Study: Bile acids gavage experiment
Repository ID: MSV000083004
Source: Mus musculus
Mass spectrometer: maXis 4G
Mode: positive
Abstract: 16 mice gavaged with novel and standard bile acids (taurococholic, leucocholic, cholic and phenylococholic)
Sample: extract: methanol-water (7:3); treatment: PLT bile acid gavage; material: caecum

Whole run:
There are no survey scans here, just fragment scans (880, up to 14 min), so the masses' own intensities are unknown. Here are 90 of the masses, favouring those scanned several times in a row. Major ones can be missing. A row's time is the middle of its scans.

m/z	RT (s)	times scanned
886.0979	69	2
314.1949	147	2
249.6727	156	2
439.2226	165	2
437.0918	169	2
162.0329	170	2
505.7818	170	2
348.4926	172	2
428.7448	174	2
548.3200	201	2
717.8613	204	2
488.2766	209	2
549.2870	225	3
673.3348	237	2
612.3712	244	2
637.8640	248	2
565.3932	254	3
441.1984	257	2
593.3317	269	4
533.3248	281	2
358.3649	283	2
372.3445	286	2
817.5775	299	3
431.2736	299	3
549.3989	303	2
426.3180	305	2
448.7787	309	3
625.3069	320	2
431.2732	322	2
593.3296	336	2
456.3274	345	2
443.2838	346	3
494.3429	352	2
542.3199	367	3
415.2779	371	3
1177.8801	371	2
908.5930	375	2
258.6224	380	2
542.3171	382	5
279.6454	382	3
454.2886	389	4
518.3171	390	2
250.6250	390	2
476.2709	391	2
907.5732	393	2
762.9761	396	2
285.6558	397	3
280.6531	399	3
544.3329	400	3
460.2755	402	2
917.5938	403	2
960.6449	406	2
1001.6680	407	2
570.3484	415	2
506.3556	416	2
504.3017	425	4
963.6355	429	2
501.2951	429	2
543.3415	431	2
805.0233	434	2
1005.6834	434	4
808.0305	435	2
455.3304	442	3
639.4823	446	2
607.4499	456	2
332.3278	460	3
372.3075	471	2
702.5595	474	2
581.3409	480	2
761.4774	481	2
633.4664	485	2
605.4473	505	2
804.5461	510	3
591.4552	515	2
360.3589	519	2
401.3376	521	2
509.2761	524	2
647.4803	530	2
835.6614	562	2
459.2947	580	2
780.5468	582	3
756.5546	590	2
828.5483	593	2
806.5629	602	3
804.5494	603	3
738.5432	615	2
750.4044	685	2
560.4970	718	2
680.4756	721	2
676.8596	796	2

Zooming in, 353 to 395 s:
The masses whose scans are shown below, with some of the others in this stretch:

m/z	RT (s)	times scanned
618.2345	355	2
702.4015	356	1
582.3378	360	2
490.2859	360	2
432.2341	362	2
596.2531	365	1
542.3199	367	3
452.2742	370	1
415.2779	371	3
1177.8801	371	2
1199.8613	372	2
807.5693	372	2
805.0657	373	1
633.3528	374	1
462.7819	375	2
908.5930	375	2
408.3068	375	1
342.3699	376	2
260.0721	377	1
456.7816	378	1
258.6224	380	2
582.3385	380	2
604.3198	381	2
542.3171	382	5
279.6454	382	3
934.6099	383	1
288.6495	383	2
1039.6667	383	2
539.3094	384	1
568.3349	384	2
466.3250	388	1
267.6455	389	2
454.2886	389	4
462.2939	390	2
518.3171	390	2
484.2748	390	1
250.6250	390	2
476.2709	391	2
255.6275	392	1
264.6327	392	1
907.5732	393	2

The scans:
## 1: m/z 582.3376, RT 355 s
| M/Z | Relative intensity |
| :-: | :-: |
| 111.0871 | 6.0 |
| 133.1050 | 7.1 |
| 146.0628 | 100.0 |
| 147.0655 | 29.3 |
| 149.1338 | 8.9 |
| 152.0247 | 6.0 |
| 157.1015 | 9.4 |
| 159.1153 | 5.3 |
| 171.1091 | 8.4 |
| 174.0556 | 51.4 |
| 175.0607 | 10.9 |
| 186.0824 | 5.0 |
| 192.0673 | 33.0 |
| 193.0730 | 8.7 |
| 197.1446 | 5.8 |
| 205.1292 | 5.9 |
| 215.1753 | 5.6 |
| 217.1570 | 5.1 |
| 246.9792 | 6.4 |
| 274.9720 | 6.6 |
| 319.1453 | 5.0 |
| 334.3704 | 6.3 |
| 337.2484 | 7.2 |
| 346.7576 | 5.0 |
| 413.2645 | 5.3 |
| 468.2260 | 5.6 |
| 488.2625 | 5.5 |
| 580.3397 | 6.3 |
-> Composition C34H48NO7+; not identified further. A better scan would help confirm this.

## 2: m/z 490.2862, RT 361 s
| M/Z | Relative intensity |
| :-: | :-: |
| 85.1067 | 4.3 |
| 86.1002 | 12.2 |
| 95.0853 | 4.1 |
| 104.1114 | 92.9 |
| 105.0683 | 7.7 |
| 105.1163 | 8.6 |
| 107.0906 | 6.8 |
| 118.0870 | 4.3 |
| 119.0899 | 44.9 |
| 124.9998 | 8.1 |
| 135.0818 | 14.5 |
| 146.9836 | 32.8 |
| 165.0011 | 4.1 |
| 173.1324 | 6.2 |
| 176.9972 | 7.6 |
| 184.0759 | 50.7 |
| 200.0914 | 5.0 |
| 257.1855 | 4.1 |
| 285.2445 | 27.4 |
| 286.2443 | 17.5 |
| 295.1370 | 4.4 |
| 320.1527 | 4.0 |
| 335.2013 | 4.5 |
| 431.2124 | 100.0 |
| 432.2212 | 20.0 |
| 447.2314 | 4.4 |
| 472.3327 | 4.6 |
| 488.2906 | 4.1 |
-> Composition C22H46NNaO7P+; not identified further. A better scan would help confirm this. Much of the strong signal is not assigned to this ion.

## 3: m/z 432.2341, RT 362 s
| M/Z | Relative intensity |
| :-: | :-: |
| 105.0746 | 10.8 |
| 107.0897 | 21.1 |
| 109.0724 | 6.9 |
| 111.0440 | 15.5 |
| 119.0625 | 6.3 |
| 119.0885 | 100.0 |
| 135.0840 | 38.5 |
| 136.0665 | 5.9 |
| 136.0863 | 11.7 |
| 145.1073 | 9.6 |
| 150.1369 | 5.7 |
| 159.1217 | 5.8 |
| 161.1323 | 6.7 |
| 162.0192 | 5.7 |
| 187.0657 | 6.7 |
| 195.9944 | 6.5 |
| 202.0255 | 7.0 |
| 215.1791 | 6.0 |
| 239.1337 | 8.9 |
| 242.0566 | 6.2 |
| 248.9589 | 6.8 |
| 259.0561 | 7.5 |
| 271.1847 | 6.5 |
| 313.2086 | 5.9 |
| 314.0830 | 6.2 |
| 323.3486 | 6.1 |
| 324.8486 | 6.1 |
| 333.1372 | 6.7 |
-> Composition C24H34NO6+; not identified further. Much of the strong signal is not assigned to this ion.

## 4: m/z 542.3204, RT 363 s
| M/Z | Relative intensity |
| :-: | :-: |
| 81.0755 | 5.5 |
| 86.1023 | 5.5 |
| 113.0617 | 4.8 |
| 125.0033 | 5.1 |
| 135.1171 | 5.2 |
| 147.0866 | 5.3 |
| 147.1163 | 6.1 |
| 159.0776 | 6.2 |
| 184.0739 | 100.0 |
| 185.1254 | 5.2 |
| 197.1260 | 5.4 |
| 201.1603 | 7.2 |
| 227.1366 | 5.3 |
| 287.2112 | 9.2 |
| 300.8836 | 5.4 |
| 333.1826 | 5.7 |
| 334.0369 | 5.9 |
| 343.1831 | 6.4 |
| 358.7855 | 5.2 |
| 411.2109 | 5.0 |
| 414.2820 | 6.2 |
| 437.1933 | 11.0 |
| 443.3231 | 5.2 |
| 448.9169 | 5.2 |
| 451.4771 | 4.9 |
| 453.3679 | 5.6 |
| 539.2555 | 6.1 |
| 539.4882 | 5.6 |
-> Composition C28H49NO7P+; not identified further. (p = 0.96). Class: Glycerophospholipids.
Annotated peaks: m/z 411.2109 C25H32O3P+; m/z 333.1826 C16H30O5P+; m/z 184.0739 C5H15NO4P+; m/z 147.1163 C11H15+; m/z 135.1171 C10H15+

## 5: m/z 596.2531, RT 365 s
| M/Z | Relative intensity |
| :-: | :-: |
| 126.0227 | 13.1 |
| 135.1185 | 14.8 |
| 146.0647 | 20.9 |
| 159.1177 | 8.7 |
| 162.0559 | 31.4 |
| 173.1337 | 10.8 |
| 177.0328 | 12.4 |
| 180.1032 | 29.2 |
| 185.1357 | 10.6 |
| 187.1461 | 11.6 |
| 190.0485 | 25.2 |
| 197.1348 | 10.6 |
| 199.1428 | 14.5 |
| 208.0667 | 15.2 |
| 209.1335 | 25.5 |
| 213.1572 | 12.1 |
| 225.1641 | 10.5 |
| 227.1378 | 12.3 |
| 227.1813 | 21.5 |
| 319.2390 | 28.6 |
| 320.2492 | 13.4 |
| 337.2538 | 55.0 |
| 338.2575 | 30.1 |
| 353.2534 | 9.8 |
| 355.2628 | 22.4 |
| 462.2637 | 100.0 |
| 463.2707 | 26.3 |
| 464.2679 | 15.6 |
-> Best ion formula, uncertain: C26H46NO10S2+. (p = 0.59).
Annotated peaks: m/z 355.2628 C24H35O2+; m/z 337.2538 C24H33O+; m/z 320.2492 C24H32+•; m/z 225.1641 C17H21+; m/z 209.1335 C16H17+; m/z 185.1357 C11H21S+; m/z 180.1032 C10H14NO2+; m/z 173.1337 C13H17+; m/z 162.0559 C9H8NO2+; m/z 159.1177 C12H15+; m/z 146.0647 C6H12NOS+; m/z 126.0227 C2H8NO3S+
Structure candidates for C26H45NO10S2 [M+H]+, most likely first: 3-Sulfocholyltaurine, CC(CCC(=O)NCCS(=O)(=O)O)C1CCC2C3C(O)CC4CC(OS(=O)(=O)O)CCC4(C)C3CC(O)C12C, p=13%; CC(CCC(=O)NCCS(=O)(=O)O)C1C(O)CC2C3C(O)CC4CC(OS(=O)(=O)O)CCC4(C)C3CCC21C (in silico), p=8%; other, p=79%

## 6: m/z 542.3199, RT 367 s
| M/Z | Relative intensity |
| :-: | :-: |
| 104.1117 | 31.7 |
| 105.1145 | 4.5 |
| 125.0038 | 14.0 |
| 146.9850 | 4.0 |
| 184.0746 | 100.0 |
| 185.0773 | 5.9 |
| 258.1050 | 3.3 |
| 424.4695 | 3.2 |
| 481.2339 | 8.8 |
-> A weak lead: LPC 20:5, C28H48NO7P, [M+H]+. A better scan would help confirm this. (p = 0.68).
Annotated peaks: m/z 184.0746 C5H15NO4P+; m/z 146.9850 C4H4O4P+

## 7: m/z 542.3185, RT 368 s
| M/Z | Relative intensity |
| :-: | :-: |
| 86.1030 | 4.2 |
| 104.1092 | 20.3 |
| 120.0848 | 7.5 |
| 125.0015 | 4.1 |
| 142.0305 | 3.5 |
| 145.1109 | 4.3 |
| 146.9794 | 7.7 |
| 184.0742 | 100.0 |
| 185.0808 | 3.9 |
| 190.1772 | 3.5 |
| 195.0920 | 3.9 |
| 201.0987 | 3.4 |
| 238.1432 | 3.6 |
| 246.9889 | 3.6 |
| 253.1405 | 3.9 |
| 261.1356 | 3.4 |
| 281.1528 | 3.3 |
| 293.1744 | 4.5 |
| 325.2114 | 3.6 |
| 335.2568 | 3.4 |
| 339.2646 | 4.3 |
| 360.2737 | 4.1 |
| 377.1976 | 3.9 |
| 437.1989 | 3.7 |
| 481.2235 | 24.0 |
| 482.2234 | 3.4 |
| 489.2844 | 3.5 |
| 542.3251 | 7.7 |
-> Likely the lipid LPC 20:5 (C28H48NO7P, [M+H]+). (p = 0.76).
Annotated peaks: m/z 542.3251 C28H49NO7P+ precursor; m/z 293.1744 C17H25O4+; m/z 184.0742 C5H15NO4P+

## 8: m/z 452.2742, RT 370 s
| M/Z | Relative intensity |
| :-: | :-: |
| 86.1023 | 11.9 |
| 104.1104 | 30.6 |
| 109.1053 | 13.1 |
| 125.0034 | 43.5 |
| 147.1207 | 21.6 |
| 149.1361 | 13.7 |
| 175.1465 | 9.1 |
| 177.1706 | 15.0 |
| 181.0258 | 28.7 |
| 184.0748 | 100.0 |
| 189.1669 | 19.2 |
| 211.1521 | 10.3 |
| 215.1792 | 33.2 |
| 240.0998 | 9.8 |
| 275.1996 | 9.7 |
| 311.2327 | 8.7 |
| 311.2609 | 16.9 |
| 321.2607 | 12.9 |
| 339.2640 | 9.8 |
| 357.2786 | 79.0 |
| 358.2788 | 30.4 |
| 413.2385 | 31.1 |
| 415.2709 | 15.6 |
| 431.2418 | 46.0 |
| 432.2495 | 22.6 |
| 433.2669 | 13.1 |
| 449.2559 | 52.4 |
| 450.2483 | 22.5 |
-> Best ion formula, uncertain: C21H43NO7P+.

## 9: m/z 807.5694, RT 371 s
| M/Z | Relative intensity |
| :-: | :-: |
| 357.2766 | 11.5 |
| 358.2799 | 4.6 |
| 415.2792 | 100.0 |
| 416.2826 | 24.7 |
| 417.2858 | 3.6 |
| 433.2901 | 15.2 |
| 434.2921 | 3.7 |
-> Composition C48H80NaO8+; not identified further. A better scan would help confirm this.

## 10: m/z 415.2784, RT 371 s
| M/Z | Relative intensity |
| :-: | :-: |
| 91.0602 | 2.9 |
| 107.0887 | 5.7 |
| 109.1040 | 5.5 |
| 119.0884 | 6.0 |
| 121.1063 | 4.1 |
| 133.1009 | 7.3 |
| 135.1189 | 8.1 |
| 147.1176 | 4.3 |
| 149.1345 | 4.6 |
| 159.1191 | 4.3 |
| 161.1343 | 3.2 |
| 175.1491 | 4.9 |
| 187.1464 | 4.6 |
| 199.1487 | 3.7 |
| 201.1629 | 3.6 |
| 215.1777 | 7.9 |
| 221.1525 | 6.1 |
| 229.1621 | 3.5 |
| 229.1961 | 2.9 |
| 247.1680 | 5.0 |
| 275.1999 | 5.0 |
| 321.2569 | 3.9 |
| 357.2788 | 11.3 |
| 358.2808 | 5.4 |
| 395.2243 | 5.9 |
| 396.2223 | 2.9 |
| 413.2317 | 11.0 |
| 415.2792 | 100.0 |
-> Fragments with one fitting formula: 147.1176 C11H15+, 133.1009 C10H13+. Formula: undetermined. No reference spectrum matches.

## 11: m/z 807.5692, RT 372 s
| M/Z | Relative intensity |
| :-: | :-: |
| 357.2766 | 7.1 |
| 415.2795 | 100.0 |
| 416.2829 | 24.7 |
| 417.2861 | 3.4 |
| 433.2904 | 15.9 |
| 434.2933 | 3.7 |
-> Composition C48H80NaO8+; not identified further. A better scan would help confirm this.

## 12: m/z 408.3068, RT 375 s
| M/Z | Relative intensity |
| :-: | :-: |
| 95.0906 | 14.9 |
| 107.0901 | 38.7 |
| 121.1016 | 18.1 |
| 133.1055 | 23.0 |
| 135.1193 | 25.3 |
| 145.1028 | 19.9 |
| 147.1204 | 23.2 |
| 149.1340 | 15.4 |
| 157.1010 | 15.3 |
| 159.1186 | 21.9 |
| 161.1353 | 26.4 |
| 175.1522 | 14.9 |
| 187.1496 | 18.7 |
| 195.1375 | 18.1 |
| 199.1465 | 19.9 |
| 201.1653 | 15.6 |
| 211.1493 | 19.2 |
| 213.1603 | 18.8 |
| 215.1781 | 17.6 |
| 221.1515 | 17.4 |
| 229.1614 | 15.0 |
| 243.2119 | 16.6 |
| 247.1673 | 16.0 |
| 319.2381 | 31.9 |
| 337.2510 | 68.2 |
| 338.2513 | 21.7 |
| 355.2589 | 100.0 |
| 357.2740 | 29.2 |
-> Composition C24H42NO4+; not identified further. Much of the strong signal is not assigned to this ion.

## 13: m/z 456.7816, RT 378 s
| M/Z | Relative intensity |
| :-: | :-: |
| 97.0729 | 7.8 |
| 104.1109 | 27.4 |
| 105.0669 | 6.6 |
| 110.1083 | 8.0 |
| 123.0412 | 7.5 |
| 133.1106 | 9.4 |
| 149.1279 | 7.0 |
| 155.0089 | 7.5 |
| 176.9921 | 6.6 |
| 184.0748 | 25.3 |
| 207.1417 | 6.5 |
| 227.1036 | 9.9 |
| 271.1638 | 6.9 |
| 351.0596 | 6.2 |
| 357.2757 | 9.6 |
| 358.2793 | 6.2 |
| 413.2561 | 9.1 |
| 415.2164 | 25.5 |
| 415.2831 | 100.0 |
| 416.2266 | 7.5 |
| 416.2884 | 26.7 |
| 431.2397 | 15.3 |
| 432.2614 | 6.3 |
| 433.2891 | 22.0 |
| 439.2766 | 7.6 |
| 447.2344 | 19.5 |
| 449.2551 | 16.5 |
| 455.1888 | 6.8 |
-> Formula: undetermined. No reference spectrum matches.

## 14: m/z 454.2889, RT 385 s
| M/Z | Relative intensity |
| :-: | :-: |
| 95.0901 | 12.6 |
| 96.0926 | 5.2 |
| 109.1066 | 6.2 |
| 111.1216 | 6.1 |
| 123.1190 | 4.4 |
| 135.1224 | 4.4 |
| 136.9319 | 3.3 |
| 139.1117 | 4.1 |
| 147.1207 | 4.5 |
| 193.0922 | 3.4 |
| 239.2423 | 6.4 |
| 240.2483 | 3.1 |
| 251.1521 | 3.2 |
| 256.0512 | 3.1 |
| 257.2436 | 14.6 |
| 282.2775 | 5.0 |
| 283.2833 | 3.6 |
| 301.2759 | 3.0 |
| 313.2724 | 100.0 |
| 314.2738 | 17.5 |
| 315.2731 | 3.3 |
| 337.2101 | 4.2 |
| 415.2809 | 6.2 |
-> Lipid: LPE 16:0 (C21H44NO7P, [M+H]+). Branching and the place of the chain on the backbone are not determined.
Annotated peaks: m/z 139.1117 C9H15O+

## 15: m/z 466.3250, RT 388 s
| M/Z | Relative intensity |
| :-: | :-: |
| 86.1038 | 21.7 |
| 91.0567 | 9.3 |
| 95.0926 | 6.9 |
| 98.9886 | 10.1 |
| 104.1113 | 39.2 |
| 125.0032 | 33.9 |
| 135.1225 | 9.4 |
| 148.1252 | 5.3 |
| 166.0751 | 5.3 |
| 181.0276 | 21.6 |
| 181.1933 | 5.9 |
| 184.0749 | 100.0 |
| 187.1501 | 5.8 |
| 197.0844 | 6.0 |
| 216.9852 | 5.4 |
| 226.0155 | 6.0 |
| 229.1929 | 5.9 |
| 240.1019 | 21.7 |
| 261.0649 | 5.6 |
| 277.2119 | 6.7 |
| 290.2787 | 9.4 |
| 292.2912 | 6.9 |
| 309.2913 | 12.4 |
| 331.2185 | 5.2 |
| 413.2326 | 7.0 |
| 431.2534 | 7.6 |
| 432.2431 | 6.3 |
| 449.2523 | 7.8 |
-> Composition C23H49NO6P+; not identified further.

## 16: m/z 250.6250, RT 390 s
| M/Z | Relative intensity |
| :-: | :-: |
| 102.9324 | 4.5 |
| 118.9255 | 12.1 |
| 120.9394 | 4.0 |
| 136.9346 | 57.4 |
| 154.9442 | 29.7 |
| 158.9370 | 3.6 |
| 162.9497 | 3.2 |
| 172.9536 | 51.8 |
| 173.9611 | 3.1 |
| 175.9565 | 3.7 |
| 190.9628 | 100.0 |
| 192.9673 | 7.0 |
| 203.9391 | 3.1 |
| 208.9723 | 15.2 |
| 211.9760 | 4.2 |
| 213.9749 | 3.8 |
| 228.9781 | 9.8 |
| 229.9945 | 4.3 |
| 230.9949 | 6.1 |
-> Reads as inorganic or metal-containing ion. (p = 0.80)

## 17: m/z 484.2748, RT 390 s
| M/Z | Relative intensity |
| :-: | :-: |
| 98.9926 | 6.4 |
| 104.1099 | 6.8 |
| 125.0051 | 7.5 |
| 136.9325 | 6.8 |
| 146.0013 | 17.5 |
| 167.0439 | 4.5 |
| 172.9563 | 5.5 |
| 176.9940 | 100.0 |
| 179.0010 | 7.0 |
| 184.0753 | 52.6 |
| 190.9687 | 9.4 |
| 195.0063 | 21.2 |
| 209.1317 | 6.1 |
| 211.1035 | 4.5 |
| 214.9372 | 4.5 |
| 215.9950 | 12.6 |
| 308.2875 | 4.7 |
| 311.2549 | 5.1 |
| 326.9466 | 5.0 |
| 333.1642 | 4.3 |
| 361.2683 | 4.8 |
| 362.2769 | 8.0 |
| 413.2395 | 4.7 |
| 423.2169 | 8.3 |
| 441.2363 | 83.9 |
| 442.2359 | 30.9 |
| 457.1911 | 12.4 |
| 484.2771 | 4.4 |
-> Composition C23H44NNaO6P+; not identified further. A better scan would help confirm this.

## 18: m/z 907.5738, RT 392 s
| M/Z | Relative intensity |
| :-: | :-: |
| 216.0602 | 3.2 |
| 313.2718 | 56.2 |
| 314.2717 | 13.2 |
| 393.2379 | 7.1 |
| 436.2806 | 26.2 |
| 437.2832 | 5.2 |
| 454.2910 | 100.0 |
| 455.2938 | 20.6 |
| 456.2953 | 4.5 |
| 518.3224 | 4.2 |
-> Elutes with scan 14, and the two masses fit one molecule, C21H44NO7P, as [M+H]+ there and [2M+H]+ here. So this ion is probably C42H89N2O14P2+.
Annotated peaks: m/z 393.2379 C21H33N2O5+; m/z 314.2717 C21H34N2+•

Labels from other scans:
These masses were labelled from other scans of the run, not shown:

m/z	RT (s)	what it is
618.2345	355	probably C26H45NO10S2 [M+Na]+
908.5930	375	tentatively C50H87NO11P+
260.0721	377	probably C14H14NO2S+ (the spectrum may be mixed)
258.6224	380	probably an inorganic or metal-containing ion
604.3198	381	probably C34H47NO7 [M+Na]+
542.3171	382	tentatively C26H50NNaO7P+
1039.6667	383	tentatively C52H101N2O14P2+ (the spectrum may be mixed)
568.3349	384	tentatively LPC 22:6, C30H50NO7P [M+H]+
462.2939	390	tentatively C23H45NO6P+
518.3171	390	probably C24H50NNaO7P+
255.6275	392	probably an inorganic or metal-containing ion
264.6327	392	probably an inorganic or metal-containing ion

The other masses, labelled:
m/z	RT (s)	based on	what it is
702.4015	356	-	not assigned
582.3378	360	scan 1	probably C34H48NO7+
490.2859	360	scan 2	probably C22H46NNaO7P+ (the spectrum may be mixed)
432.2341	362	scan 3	probably C24H34NO6+ (the spectrum may be mixed)
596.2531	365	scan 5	tentatively C26H46NO10S2+
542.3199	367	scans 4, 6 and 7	likely LPC 20:5, C28H48NO7P [M+H]+
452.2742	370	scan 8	tentatively C21H43NO7P+
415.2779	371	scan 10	not assigned
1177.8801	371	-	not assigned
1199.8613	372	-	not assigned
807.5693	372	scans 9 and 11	probably C48H80NaO8+
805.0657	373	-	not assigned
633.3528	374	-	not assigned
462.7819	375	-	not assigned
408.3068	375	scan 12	probably C24H42NO4+ (the spectrum may be mixed)
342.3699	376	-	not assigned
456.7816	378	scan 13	not assigned
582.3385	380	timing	probably [M+H]+ of the molecule that gives 604.3198 (C34H47NO7)
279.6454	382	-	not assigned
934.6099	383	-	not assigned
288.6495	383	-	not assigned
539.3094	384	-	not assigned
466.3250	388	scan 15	probably C23H49NO6P+
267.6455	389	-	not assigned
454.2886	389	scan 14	LPE 16:0, C21H44NO7P [M+H]+
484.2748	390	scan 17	probably C23H44NNaO6P+
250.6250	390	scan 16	probably an inorganic or metal-containing ion
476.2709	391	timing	probably [M+Na]+ of the molecule that gives 454.2886 (LPE 16:0)
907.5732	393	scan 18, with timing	probably [2M+H]+ of the molecule that gives 454.2886 (LPE 16:0)

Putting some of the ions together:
- At 381 s, 2 masses probably come from one molecule, C34H47NO7: 604.3198 [M+Na]+ and 582.3385 [M+H]+.
- At 389 s, 3 masses probably come from one molecule, LPE 16:0 (C21H44NO7P): 454.2886 [M+H]+, 476.2709 [M+Na]+ and 907.5732 [2M+H]+.